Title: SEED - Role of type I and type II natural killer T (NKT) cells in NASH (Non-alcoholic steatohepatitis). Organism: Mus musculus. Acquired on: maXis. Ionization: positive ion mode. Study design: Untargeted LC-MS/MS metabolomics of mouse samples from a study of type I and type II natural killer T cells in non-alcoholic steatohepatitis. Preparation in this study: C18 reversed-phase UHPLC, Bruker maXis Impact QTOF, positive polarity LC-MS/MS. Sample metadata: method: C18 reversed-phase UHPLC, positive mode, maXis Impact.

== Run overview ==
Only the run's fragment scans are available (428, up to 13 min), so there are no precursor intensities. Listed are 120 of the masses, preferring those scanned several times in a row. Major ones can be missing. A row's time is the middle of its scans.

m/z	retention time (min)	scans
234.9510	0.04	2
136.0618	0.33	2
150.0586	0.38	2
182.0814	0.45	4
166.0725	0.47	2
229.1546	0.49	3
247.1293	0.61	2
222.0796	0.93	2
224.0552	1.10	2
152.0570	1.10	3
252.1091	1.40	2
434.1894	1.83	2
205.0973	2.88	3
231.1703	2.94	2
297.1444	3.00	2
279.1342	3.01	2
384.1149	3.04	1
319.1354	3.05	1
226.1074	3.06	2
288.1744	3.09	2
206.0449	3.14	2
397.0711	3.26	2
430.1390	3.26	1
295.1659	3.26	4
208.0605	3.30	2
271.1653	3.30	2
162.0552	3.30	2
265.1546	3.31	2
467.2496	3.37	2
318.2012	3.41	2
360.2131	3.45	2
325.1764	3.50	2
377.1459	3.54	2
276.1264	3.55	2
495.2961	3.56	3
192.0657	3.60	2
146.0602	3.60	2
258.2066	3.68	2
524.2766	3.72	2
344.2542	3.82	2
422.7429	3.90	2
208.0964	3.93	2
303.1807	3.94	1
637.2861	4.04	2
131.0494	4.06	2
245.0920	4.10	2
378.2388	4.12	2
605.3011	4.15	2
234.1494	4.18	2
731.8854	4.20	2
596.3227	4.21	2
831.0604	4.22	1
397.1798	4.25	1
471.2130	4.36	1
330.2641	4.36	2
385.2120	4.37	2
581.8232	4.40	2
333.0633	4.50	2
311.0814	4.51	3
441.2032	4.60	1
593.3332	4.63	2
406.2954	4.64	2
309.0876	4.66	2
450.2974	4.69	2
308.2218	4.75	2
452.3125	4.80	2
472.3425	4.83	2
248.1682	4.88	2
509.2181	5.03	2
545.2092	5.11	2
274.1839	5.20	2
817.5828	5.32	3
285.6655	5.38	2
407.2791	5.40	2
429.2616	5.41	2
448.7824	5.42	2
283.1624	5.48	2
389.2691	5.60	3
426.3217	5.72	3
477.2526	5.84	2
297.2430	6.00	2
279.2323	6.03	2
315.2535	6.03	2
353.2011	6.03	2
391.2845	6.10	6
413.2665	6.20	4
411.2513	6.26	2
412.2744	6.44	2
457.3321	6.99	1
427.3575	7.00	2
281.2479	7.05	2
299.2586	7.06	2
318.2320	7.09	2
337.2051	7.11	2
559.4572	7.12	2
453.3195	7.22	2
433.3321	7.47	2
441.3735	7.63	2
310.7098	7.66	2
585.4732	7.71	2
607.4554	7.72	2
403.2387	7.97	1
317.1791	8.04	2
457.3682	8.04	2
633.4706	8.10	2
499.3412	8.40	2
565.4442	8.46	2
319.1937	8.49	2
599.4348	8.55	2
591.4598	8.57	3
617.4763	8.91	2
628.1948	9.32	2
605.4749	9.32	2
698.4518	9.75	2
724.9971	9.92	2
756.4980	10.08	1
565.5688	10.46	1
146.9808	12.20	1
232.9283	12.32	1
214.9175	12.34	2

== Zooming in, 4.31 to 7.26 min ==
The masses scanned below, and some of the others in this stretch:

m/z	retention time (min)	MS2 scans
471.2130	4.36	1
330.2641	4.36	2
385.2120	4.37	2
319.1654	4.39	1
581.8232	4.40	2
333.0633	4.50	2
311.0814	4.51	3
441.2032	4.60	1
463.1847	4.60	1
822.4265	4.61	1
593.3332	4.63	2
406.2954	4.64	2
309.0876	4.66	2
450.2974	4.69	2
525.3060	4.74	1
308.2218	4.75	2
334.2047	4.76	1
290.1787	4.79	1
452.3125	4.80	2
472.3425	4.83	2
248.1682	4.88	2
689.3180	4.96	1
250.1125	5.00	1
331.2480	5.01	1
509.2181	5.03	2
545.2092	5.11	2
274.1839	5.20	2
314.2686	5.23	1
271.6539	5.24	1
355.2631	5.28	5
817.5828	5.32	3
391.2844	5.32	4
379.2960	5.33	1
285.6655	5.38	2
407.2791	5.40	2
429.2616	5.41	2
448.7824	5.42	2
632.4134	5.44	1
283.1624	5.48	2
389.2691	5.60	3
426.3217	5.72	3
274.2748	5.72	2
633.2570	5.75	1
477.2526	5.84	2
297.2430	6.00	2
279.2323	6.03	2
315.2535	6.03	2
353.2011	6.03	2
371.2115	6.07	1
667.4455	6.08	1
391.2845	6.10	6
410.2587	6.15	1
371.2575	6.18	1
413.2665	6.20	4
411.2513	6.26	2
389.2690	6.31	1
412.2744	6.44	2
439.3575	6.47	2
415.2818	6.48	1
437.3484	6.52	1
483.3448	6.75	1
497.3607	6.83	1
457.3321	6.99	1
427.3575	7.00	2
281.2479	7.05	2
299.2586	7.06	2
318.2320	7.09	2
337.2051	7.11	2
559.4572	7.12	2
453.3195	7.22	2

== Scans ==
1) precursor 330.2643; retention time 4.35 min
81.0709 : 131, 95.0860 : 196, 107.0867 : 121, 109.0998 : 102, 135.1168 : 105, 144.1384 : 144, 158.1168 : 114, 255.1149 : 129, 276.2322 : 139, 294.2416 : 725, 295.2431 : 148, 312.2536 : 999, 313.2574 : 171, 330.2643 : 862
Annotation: Ion formula C18H36NO4+; adduct and structure open. Estimated probability 0.99.
Peak assignments:
- 81.0709: C6H9+
- 95.0860: C7H11+
- 107.0867: C8H11+
- 135.1168: C10H15+
- 144.1384: C8H18NO+
- 276.2322: C18H30NO+
- 312.2536: C18H34NO3+
- 330.2643: C18H36NO4+ (precursor)

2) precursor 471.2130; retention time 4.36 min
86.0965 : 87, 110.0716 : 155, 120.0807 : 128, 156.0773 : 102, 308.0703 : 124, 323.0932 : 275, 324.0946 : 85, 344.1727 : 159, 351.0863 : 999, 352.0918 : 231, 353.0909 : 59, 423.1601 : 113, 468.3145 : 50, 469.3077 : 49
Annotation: By mass alone: 120.0807 C8H10N+, 110.0716 C5H8N3+, 86.0965 C5H12N+. Often a marker: 110.0716 (histidine immonium); isomers are possible. Formula: undetermined. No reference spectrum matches.

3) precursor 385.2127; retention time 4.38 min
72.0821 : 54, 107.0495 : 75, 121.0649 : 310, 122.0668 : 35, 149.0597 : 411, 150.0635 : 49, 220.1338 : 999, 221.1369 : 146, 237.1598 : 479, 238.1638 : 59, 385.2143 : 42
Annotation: Ion formula C22H29N2O4+; adduct and structure open. Estimated probability 0.99.
Peak assignments:
- 107.0495: C7H7O+
- 121.0649: C8H9O+
- 149.0597: C9H9O2+
- 220.1338: C13H18NO2+
- 237.1598: C13H21N2O2+
- 385.2143: C22H29N2O4+ (precursor)

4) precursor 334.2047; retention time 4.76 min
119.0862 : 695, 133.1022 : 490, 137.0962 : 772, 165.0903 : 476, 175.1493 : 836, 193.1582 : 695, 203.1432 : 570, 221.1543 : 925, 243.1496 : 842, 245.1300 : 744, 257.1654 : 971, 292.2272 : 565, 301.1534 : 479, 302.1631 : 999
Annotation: By mass alone: 133.1022 C10H13+, 119.0862 C9H11+. Formula: undetermined. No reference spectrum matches.

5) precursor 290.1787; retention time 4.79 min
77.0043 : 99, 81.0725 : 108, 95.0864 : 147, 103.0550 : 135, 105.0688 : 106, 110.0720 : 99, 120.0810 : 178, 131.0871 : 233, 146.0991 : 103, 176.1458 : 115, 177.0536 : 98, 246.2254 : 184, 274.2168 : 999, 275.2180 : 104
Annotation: By mass alone: 95.0864 C7H11+. Formula: undetermined. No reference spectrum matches.

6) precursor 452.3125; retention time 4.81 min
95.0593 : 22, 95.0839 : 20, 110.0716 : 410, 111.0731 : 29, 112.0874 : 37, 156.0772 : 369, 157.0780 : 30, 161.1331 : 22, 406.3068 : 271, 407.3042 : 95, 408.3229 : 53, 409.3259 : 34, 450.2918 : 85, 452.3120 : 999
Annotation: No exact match. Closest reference: *NC(Cc1ncc[nH]1)C(=O)O with * = one 18:2 acyl chain ([M+H]+ 418.3064), shifted by +34.0055 (+H2O2). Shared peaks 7, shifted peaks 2. Formula C24H41N3O5, [M+H]+. Treat the relationship as a lead only.
Peak assignments:
- 110.0716: C5H8N3+
- 112.0874: C5H10N3+
- 156.0772: C6H10N3O2+
- 406.3068: C23H40N3O3+
- 452.3120: C24H42N3O5+ (precursor)

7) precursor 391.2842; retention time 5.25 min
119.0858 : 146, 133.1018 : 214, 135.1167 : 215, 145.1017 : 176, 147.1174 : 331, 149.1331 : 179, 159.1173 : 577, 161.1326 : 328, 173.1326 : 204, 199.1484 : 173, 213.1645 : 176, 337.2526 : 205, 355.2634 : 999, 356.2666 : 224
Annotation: C24H39O4+; most likely C24H38O4 as [M+H]+. No structure assigned. Estimated probability 0.81. Likely class: Steroids and steroid derivatives.
Peak assignments:
- 119.0858: C9H11+
- 133.1018: C10H13+
- 135.1167: C10H15+
- 145.1017: C11H13+
- 147.1174: C11H15+
- 149.1331: C11H17+
- 159.1173: C12H15+
- 161.1326: C12H17+
- 173.1326: C13H17+
- 199.1484: C15H19+
- 213.1645: C16H21+
- 337.2526: C24H33O+
- 355.2634: C24H35O2+
Structure candidates, most likely first:
- 0.16 CC(CCC(=O)O)C1CCC2C3CC(=O)C4CC(O)CCC4(C)C3CCC12C as [M+H]+
- 0.06 3beta,7beta-Dihydroxychol-5-en-24-oic Acid, CC(CCC(=O)O)C1CCC2C3C(O)C=C4CC(O)CCC4(C)C3CCC12C as [M+H]+
- 0.04 Muricholic acid, CC(CCC(=O)O)C1CCC2C3C(O)C(O)C4CC(O)CCC4(C)C3CCC12C as [M+H-H2O]+
- 0.04 12alpha-hydroxy-3-oxo-5beta-cholan-24-oate, CC(CCC(=O)O)C1CCC2C3CCC4CC(=O)CCC4(C)C3CC(O)C12C as [M+H]+
- 0.70 other

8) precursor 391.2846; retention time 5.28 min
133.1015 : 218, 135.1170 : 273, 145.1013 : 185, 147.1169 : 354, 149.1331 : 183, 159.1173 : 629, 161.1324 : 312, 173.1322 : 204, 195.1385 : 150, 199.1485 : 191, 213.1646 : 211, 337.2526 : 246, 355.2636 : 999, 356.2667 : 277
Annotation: C24H39O4+; most likely C24H38O4 as [M+H]+. No structure assigned. Estimated probability 0.81.
Peak assignments:
- 133.1015: C10H13+
- 135.1170: C10H15+
- 145.1013: C11H13+
- 147.1169: C11H15+
- 149.1331: C11H17+
- 159.1173: C12H15+
- 161.1324: C12H17+
- 173.1322: C13H17+
- 195.1385: C12H19O2+
- 199.1485: C15H19+
- 213.1646: C16H21+
- 337.2526: C24H33O+
- 355.2636: C24H35O2+
Structure candidates, most likely first:
- 0.16 CC(CCC(=O)O)C1CCC2C3CC(=O)C4CC(O)CCC4(C)C3CCC12C as [M+H]+
- 0.06 3beta,7beta-Dihydroxychol-5-en-24-oic Acid, CC(CCC(=O)O)C1CCC2C3C(O)C=C4CC(O)CCC4(C)C3CCC12C as [M+H]+
- 0.04 Muricholic acid, CC(CCC(=O)O)C1CCC2C3C(O)C(O)C4CC(O)CCC4(C)C3CCC12C as [M+H-H2O]+
- 0.04 12alpha-hydroxy-3-oxo-5beta-cholan-24-oate, CC(CCC(=O)O)C1CCC2C3CCC4CC(=O)CCC4(C)C3CC(O)C12C as [M+H]+
- 0.70 other

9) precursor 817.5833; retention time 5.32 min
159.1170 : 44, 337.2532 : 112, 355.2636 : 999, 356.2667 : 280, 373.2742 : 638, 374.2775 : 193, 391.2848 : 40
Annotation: Ion formula C48H81O10+; adduct and structure open. Estimated probability 1.00.
Peak assignments:
- 159.1170: C12H15+
- 337.2532: C24H33O+
- 355.2636: C24H35O2+
- 373.2742: C24H37O3+

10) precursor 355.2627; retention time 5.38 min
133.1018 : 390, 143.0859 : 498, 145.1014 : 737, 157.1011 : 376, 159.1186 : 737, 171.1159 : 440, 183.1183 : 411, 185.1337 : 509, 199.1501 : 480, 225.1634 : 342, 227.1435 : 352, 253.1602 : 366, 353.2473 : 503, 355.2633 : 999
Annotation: Appears at about the same time as scan 7, and the two masses fit one molecule, C24H38O4, as [M+H]+ there and [M+H-2H2O]+ here. So this ion is probably C24H35O2+.
Peak assignments:
- 133.1018: C10H13+
- 143.0859: C11H11+
- 145.1014: C11H13+
- 157.1011: C12H13+
- 185.1337: C14H17+
- 225.1634: C17H21+
- 227.1435: C16H19O+
- 253.1602: C18H21O+
- 355.2633: C24H35O2+ (precursor)
Structure candidates for C24H38O4 [M+H-2H2O]+, most likely first:
- 0.10 Apocholic acid, CC(CCC(=O)O)C1CCC2=C3CCC4CC(O)CCC4(C)C3CC(O)C21C
- 0.05 3a,7k-chenodeoxy-cholic-acid, CC(CCC(=O)O)C1CCC2C3C(=O)CC4CC(O)CCC4(C)C3CCC12C
- 0.04 7-Ketoisodeoxycholic acid, CC(CCC(=O)O)C1CCC2C3C(=O)CC4CCCCC4(C)C3CC(O)C12C
- 0.81 other

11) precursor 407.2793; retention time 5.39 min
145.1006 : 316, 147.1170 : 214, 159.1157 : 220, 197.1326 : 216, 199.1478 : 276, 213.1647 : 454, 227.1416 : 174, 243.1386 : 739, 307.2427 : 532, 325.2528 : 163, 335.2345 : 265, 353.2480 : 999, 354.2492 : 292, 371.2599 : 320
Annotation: [M+H]+, C24H38O5, C12(C)C(=O)CC3C(C(O)CC4CC(O)CCC43C)C1CCC2C(C)CCC(=O)O, 3-alpha-7-beta-12-keto [level 2].
Peak assignments:
- 145.1006: C11H13+
- 147.1170: C11H15+
- 197.1326: C15H17+
- 199.1478: C15H19+
- 213.1647: C16H21+
- 307.2427: C23H31+
- 325.2528: C23H33O+
- 353.2480: C24H33O2+
- 371.2599: C24H35O3+

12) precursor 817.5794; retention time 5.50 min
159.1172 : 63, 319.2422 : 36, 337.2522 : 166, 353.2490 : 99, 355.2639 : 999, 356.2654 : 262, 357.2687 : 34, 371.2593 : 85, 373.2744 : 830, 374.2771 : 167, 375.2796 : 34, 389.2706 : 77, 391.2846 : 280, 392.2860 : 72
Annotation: Ion formula C48H81O10+; adduct and structure open. Estimated probability 1.00.
Peak assignments:
- 159.1172: C12H15+
- 337.2522: C24H33O+
- 353.2490: C24H33O2+
- 355.2639: C24H35O2+
- 371.2593: C24H35O3+
- 373.2744: C24H37O3+
- 389.2706: C24H37O4+
- 391.2846: C24H39O4+

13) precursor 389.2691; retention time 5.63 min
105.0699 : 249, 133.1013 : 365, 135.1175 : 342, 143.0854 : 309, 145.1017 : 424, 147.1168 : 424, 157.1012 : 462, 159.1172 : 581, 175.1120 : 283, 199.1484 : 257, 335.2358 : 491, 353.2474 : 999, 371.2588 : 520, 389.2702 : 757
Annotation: Ion formula C24H37O4+; adduct and structure open. Estimated probability 1.00. Likely class: Steroids and steroid derivatives.
Peak assignments:
- 105.0699: C8H9+
- 133.1013: C10H13+
- 135.1175: C10H15+
- 143.0854: C11H11+
- 145.1017: C11H13+
- 147.1168: C11H15+
- 157.1012: C12H13+
- 159.1172: C12H15+
- 175.1120: C12H15O+
- 199.1484: C15H19+
- 353.2474: C24H33O2+
- 371.2588: C24H35O3+
- 389.2702: C24H37O4+ (precursor)

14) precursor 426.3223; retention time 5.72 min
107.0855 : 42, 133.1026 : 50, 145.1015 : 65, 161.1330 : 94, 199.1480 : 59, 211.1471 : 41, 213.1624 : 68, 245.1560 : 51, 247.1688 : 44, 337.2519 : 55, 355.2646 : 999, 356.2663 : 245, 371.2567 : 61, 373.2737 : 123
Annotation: C24H40O5, [M+NH4]+: cholic acid or an isomer (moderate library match). CC(CCC(=O)O)C1CCC2C3C(O)CC4CC(O)CCC4(C)C3CC(O)C12C.
Peak assignments:
- 107.0855: C8H11+
- 145.1015: C11H13+
- 161.1330: C12H17+
- 199.1480: C15H19+
- 337.2519: C24H33O+
- 355.2646: C24H35O2+
- 373.2737: C24H37O3+

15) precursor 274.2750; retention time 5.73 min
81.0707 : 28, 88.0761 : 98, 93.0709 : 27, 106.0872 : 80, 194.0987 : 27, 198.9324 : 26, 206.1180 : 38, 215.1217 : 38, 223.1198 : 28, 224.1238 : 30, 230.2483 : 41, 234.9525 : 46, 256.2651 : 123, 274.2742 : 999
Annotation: Ion formula C16H36NO2+; adduct and structure open. Estimated probability 0.92.
Peak assignments:
- 81.0707: C6H9+
- 88.0761: C4H10NO+
- 93.0709: C7H9+
- 106.0872: C4H12NO2+
- 230.2483: C14H32NO+
- 256.2651: C16H34NO+
- 274.2742: C16H36NO2+ (precursor)
Structure candidates, most likely first:
- 0.27 Lauryldiethanolamine, CCCCCCCCCCCCN(CCO)CCO as [M+H]+
- 0.10 Palmitic acid, CCCCCCCCCCCCCCCC(=O)O as [M+NH4]+
- 0.63 other

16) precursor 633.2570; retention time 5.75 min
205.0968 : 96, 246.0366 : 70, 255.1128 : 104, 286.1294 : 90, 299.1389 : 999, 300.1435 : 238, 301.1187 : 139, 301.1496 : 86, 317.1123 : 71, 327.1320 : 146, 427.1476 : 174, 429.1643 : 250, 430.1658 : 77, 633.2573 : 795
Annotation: Best ion formula, uncertain: C33H37N4O9+. Estimated probability 0.66.
Peak assignments:
- 205.0968: C11H13N2O2+
- 246.0366: C7H8N3O7+
- 255.1128: C15H15N2O2+
- 286.1294: C13H20NO6+
- 299.1389: C17H19N2O3+
- 301.1187: C16H17N2O4+
- 317.1123: C16H17N2O5+
- 427.1476: C17H23N4O9+
- 429.1643: C17H25N4O9+
- 633.2573: C33H37N4O9+ (precursor)

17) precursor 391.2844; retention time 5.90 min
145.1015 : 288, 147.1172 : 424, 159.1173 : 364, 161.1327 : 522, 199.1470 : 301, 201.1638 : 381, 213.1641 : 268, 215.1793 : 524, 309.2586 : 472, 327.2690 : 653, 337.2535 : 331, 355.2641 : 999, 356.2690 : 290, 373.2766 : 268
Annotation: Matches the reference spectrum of 12-Ketolithocholic acid. Formula C24H38O4, ion [M+H]+, structure C1CC2CC(O)CCC2(C)C2CC(=O)C3(C)C(C(C)CCC(=O)O)CCC3C12. Belongs to Steroids and steroid derivatives.
Peak assignments:
- 145.1015: C11H13+
- 147.1172: C11H15+
- 159.1173: C12H15+
- 161.1327: C12H17+
- 201.1638: C15H21+
- 213.1641: C16H21+
- 215.1793: C16H23+
- 309.2586: C23H33+
- 327.2690: C23H35O+
- 337.2535: C24H33O+
- 355.2641: C24H35O2+

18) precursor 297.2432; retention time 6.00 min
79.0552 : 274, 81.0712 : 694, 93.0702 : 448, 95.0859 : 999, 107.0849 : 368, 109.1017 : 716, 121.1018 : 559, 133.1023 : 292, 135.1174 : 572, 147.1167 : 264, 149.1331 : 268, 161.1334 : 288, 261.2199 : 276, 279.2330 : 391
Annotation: Ion formula C18H33O3+; adduct and structure open. Estimated probability 1.00.
Peak assignments:
- 79.0552: C6H7+
- 93.0702: C7H9+
- 95.0859: C7H11+
- 107.0849: C8H11+
- 109.1017: C8H13+
- 121.1018: C9H13+
- 133.1023: C10H13+
- 135.1174: C10H15+
- 147.1167: C11H15+
- 149.1331: C11H17+
- 161.1334: C12H17+
- 279.2330: C18H31O2+

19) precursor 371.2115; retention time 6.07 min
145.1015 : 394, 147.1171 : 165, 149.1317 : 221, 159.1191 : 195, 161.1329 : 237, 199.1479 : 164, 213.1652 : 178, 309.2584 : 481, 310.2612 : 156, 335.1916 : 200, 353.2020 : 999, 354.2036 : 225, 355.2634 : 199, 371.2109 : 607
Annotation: Losses from the precursor: H2O to 353.2020, 2 H2O to 335.1916. By mass alone: 161.1329 C12H17+, 147.1171 C11H15+, 145.1015 C11H13+. Formula: undetermined. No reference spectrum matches.

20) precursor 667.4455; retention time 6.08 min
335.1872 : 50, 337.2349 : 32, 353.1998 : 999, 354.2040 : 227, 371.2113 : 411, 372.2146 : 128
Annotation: Ranked ion formulas (unconfirmed): C36H64N2O7P+, score 0.21. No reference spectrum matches.

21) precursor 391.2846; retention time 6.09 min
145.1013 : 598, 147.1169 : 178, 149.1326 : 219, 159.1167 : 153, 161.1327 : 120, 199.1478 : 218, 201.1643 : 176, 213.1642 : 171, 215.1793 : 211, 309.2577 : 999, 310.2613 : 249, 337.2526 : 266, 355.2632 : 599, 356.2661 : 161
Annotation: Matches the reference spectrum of 12-Ketolithocholic acid. Formula C24H38O4, ion [M+H]+, structure C1CC2(C)C(CCC3C2CC(=O)C2(C)C(C(C)CCC(=O)O)CCC32)CC1O.
Peak assignments:
- 145.1013: C11H13+
- 147.1169: C11H15+
- 149.1326: C11H17+
- 159.1167: C12H15+
- 161.1327: C12H17+
- 199.1478: C15H19+
- 201.1643: C15H21+
- 213.1642: C16H21+
- 215.1793: C16H23+
- 309.2577: C23H33+
- 337.2526: C24H33O+
- 355.2632: C24H35O2+

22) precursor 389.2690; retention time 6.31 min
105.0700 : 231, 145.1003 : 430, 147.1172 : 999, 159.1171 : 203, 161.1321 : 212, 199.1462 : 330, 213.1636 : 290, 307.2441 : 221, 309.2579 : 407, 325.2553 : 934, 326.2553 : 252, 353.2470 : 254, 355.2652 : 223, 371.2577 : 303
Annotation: Tentatively 3,12-Diketocholanic acid, CC(CCC(=O)O)C1CCC2C3CCC4CC(=O)CCC4(C)C3CC(=O)C12C (C24H36O4, [M+H]+). Estimated probability 0.67.
Peak assignments:
- 105.0700: C8H9+
- 147.1172: C11H15+
- 159.1171: C12H15+
- 161.1321: C12H17+
- 213.1636: C16H21+
- 307.2441: C23H31+
- 309.2579: C23H33+
- 353.2470: C24H33O2+
- 371.2577: C24H35O3+
Structure candidates for C24H36O4 [M+H]+, most likely first:
- 0.67 3,12-Diketocholanic acid, CC(CCC(=O)O)C1CCC2C3CCC4CC(=O)CCC4(C)C3CC(=O)C12C
- 0.03 7,12-Dioxo-5beta-cholan-24-oic acid, CC(CCC(=O)O)C1CCC2C3C(=O)CC4CCCCC4(C)C3CC(=O)C12C
- 0.30 other

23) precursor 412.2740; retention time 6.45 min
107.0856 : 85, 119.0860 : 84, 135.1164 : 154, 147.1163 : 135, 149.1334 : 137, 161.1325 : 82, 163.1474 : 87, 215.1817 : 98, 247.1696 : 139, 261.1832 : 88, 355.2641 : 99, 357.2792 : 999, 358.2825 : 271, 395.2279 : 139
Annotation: By mass alone: 161.1325 C12H17+, 149.1334 C11H17+, 135.1164 C10H15+, 119.0860 C9H11+, 107.0856 C8H11+. Formula: undetermined. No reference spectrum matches.

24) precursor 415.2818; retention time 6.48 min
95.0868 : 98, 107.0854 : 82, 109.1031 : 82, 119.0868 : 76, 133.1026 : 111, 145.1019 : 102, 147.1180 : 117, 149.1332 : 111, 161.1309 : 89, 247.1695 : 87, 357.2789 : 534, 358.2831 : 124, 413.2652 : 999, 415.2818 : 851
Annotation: Ion formula C24H40NaO4+; adduct and structure open.

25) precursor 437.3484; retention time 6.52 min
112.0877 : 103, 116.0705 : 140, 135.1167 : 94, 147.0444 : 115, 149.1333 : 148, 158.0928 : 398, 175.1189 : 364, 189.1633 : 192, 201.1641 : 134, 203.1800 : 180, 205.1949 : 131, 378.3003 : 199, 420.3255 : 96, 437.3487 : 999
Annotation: Likely the lipid FA 18:2 amide of arginine (C24H44N4O3, [M+H]+). Estimated probability 0.77.
Peak assignments:
- 112.0877: C5H10N3+
- 116.0705: C5H10NO2+
- 135.1167: C10H15+
- 147.0444: C9H7O2+
- 149.1333: C11H17+
- 158.0928: C6H12N3O2+
- 175.1189: C6H15N4O2+
- 189.1633: C14H21+
- 201.1641: C15H21+
- 203.1800: C15H23+
- 205.1949: C15H25+
- 378.3003: C23H40NO3+
- 437.3487: C24H45N4O3+ (precursor)

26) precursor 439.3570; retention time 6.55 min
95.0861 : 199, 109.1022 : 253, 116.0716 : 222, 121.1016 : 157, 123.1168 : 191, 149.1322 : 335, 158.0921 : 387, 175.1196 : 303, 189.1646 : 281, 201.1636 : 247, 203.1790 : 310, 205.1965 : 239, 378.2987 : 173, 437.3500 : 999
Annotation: Ion formula C30H47O2+; adduct and structure open. Estimated probability 0.98.
Peak assignments:
- 95.0861: C7H11+
- 109.1022: C8H13+
- 121.1016: C9H13+
- 123.1168: C9H15+
- 149.1322: C11H17+
- 189.1646: C14H21+
- 201.1636: C15H21+
- 203.1790: C15H23+
- 205.1965: C15H25+

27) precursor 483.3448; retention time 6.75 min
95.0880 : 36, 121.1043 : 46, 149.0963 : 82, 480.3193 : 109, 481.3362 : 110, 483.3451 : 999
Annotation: Best ion formula, uncertain: C29H48NaO4+. A better scan would help confirm this.

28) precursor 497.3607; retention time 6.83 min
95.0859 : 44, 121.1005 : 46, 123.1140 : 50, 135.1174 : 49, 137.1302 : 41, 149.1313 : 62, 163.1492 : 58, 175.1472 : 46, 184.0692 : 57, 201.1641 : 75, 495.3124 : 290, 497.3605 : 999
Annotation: By mass alone: 163.1492 C12H19+, 135.1174 C10H15+, 95.0859 C7H11+. Formula: undetermined. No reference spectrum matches.

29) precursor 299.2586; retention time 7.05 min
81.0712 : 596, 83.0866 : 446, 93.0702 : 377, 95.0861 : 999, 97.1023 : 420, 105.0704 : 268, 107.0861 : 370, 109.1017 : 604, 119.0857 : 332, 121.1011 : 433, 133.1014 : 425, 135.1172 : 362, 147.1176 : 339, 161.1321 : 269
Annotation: C18H35O3+; most likely C18H34O3 as [M+H]+. No structure assigned. Estimated probability 0.78.
Peak assignments:
- 83.0866: C6H11+
- 93.0702: C7H9+
- 95.0861: C7H11+
- 97.1023: C7H13+
- 105.0704: C8H9+
- 107.0861: C8H11+
- 109.1017: C8H13+
- 119.0857: C9H11+
- 121.1011: C9H13+
- 133.1014: C10H13+
- 135.1172: C10H15+
- 147.1176: C11H15+
- 161.1321: C12H17+
Structure candidates for C18H34O3 [M+H]+, most likely first:
- 0.30 FA 18:1+1O, CCCCCCCCC1OC1CCCCCCCC(=O)O
- 0.05 10-Oxooctadecanoic acid, CCCCCCCCC(=O)CCCCCCCCC(=O)O
- 0.04 12-Oxooctadecanoic acid, CCCCCCC(=O)CCCCCCCCCCC(=O)O
- 0.61 other

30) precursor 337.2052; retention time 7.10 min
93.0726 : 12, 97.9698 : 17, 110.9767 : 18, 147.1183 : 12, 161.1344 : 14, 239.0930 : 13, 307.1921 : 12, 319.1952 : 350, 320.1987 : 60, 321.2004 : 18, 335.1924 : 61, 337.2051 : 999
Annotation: Losses from the precursor: H2O to 319.1952. Ranked ion formulas (unconfirmed): C18H35Cl2O+, score 0.09. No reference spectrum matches.

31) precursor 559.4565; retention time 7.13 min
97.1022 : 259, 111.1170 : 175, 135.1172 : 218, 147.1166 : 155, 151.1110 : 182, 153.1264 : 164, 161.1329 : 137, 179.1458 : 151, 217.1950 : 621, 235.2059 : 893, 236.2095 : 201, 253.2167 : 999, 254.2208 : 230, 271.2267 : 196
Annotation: Best ion formula, uncertain: C32H63O7+. Estimated probability 0.53.
Peak assignments:
- 97.1022: C7H13+
- 111.1170: C8H15+
- 135.1172: C10H15+
- 147.1166: C11H15+
- 161.1329: C12H17+
- 217.1950: C16H25+
- 235.2059: C16H27O+
- 253.2167: C16H29O2+
- 271.2267: C16H31O3+
Structure candidates for C32H62O7 [M+H]+, most likely first:
- 0.07 O=C(O)CCCCCCCCC(O)CCCCCCOC(=O)CCCCCCCCC(O)CCCCCCO
- 0.06 O=C(O)CCCCCCCCC(CCCCCCO)OC(=O)CCCCCCCCC(O)CCCCCCO
- 0.87 other

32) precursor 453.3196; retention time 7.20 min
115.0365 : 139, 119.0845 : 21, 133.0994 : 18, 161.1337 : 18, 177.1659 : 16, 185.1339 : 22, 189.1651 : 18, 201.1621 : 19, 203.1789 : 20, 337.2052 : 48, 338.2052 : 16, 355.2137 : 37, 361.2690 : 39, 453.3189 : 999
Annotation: C24H46NaO6+; most likely C24H46O6 as [M+Na]+. No structure assigned. A better scan would help confirm this. Estimated probability 0.88.
Peak assignments:
- 115.0365: C3H8NaO3+
- 161.1337: C12H17+
- 189.1651: C14H21+
- 203.1789: C15H23+
- 453.3189: C24H46NaO6+ (precursor)

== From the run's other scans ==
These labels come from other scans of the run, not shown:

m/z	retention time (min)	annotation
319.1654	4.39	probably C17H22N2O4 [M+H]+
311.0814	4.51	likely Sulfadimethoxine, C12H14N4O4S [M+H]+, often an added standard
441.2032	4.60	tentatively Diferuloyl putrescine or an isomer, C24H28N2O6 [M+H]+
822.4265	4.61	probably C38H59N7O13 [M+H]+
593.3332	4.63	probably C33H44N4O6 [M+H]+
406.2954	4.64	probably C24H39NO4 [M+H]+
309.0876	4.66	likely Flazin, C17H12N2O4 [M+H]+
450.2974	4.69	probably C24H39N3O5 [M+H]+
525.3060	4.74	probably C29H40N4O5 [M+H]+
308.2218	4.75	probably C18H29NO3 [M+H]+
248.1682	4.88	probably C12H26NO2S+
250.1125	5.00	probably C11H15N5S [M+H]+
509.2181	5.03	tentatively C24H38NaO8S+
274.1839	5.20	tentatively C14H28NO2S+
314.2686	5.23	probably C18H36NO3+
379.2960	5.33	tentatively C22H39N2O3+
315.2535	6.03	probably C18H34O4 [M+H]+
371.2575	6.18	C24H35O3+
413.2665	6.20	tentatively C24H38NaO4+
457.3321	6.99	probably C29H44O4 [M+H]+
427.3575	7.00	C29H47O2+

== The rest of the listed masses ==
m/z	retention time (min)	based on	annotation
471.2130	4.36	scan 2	unknown
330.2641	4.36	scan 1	C18H36NO4+
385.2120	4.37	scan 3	C22H29N2O4+
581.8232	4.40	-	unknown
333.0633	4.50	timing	probably [M+Na]+ of the molecule that gives 311.0814 (likely Sulfadimethoxine), often an added standard
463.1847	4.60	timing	probably [M+Na]+ of the molecule that gives 441.2032 (tentatively Diferuloyl putrescine or an isomer)
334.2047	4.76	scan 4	unknown
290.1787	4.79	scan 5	unknown
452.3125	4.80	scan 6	probably C24H41N3O5 [M+H]+
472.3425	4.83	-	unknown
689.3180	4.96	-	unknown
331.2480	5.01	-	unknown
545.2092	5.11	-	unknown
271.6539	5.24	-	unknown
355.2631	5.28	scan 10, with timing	probably [M+H-2H2O]+ of the molecule that gives 391.2844 (C24H38O4)
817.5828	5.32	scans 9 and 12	C48H81O10+
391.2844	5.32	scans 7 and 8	probably C24H38O4 [M+H]+
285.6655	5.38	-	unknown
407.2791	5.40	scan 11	putatively 3-alpha-7-beta-12-keto, C24H38O5 [M+H]+
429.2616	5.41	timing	probably [M+Na]+ of the molecule that gives 407.2791 (putatively 3-alpha-7-beta-12-keto)
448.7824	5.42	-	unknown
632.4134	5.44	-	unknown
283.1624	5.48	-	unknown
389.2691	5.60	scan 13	C24H37O4+
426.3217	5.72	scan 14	tentatively cholic acid or an isomer, C24H40O5 [M+NH4]+
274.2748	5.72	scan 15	C16H36NO2+
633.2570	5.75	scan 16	tentatively C33H37N4O9+
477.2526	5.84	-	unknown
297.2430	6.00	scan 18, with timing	probably [M+H-H2O]+ of the molecule that gives 315.2535 (C18H34O4)
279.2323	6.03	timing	probably [M+H-2H2O]+ of the molecule that gives 315.2535 (C18H34O4)
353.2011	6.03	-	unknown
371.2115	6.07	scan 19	unknown
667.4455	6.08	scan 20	unknown
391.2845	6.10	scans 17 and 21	putatively 12-Ketolithocholic acid, C24H38O4 [M+H]+
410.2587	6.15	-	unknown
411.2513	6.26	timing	probably [M+Na]+ of the molecule that gives 389.2690 (tentatively 3,12-Diketocholanic acid)
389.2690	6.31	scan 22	tentatively 3,12-Diketocholanic acid, C24H36O4 [M+H]+
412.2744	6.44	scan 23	unknown
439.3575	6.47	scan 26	C30H47O2+
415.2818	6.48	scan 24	probably C24H40NaO4+
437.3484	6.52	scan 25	likely FA 18:2 amide of arginine, C24H44N4O3 [M+H]+
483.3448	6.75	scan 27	tentatively C29H48NaO4+
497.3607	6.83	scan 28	unknown
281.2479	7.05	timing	probably [M+H-H2O]+ of the molecule that gives 299.2586 (C18H34O3)
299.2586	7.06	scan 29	probably C18H34O3 [M+H]+
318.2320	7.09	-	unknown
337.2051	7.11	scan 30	unknown
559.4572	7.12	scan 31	tentatively C32H63O7+
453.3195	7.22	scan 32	probably C24H46O6 [M+Na]+

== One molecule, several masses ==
- At 4.51 min, 2 masses probably come from one molecule, likely Sulfadimethoxine (C12H14N4O4S), often an added standard: 311.0814 [M+H]+ and 333.0633 [M+Na]+.
- At 4.60 min, 2 masses probably come from one molecule, tentatively Diferuloyl putrescine or an isomer (C24H28N2O6): 441.2032 [M+H]+ and 463.1847 [M+Na]+.
- At 5.32 min, 2 masses probably come from one molecule, C24H38O4: 391.2844 [M+H]+ and 355.2631 [M+H-2H2O]+.
- At 5.40 min, 2 masses probably come from one molecule, putatively 3-alpha-7-beta-12-keto (C24H38O5): 407.2791 [M+H]+ and 429.2616 [M+Na]+.
- At 6.03 min, 3 masses probably come from one molecule, C18H34O4: 315.2535 [M+H]+, 297.2430 [M+H-H2O]+ and 279.2323 [M+H-2H2O]+.
- At 6.31 min, 2 masses probably come from one molecule, tentatively 3,12-Diketocholanic acid (C24H36O4): 389.2690 [M+H]+ and 411.2513 [M+Na]+.
- At 7.06 min, 2 masses probably come from one molecule, C18H34O3: 299.2586 [M+H]+ and 281.2479 [M+H-H2O]+.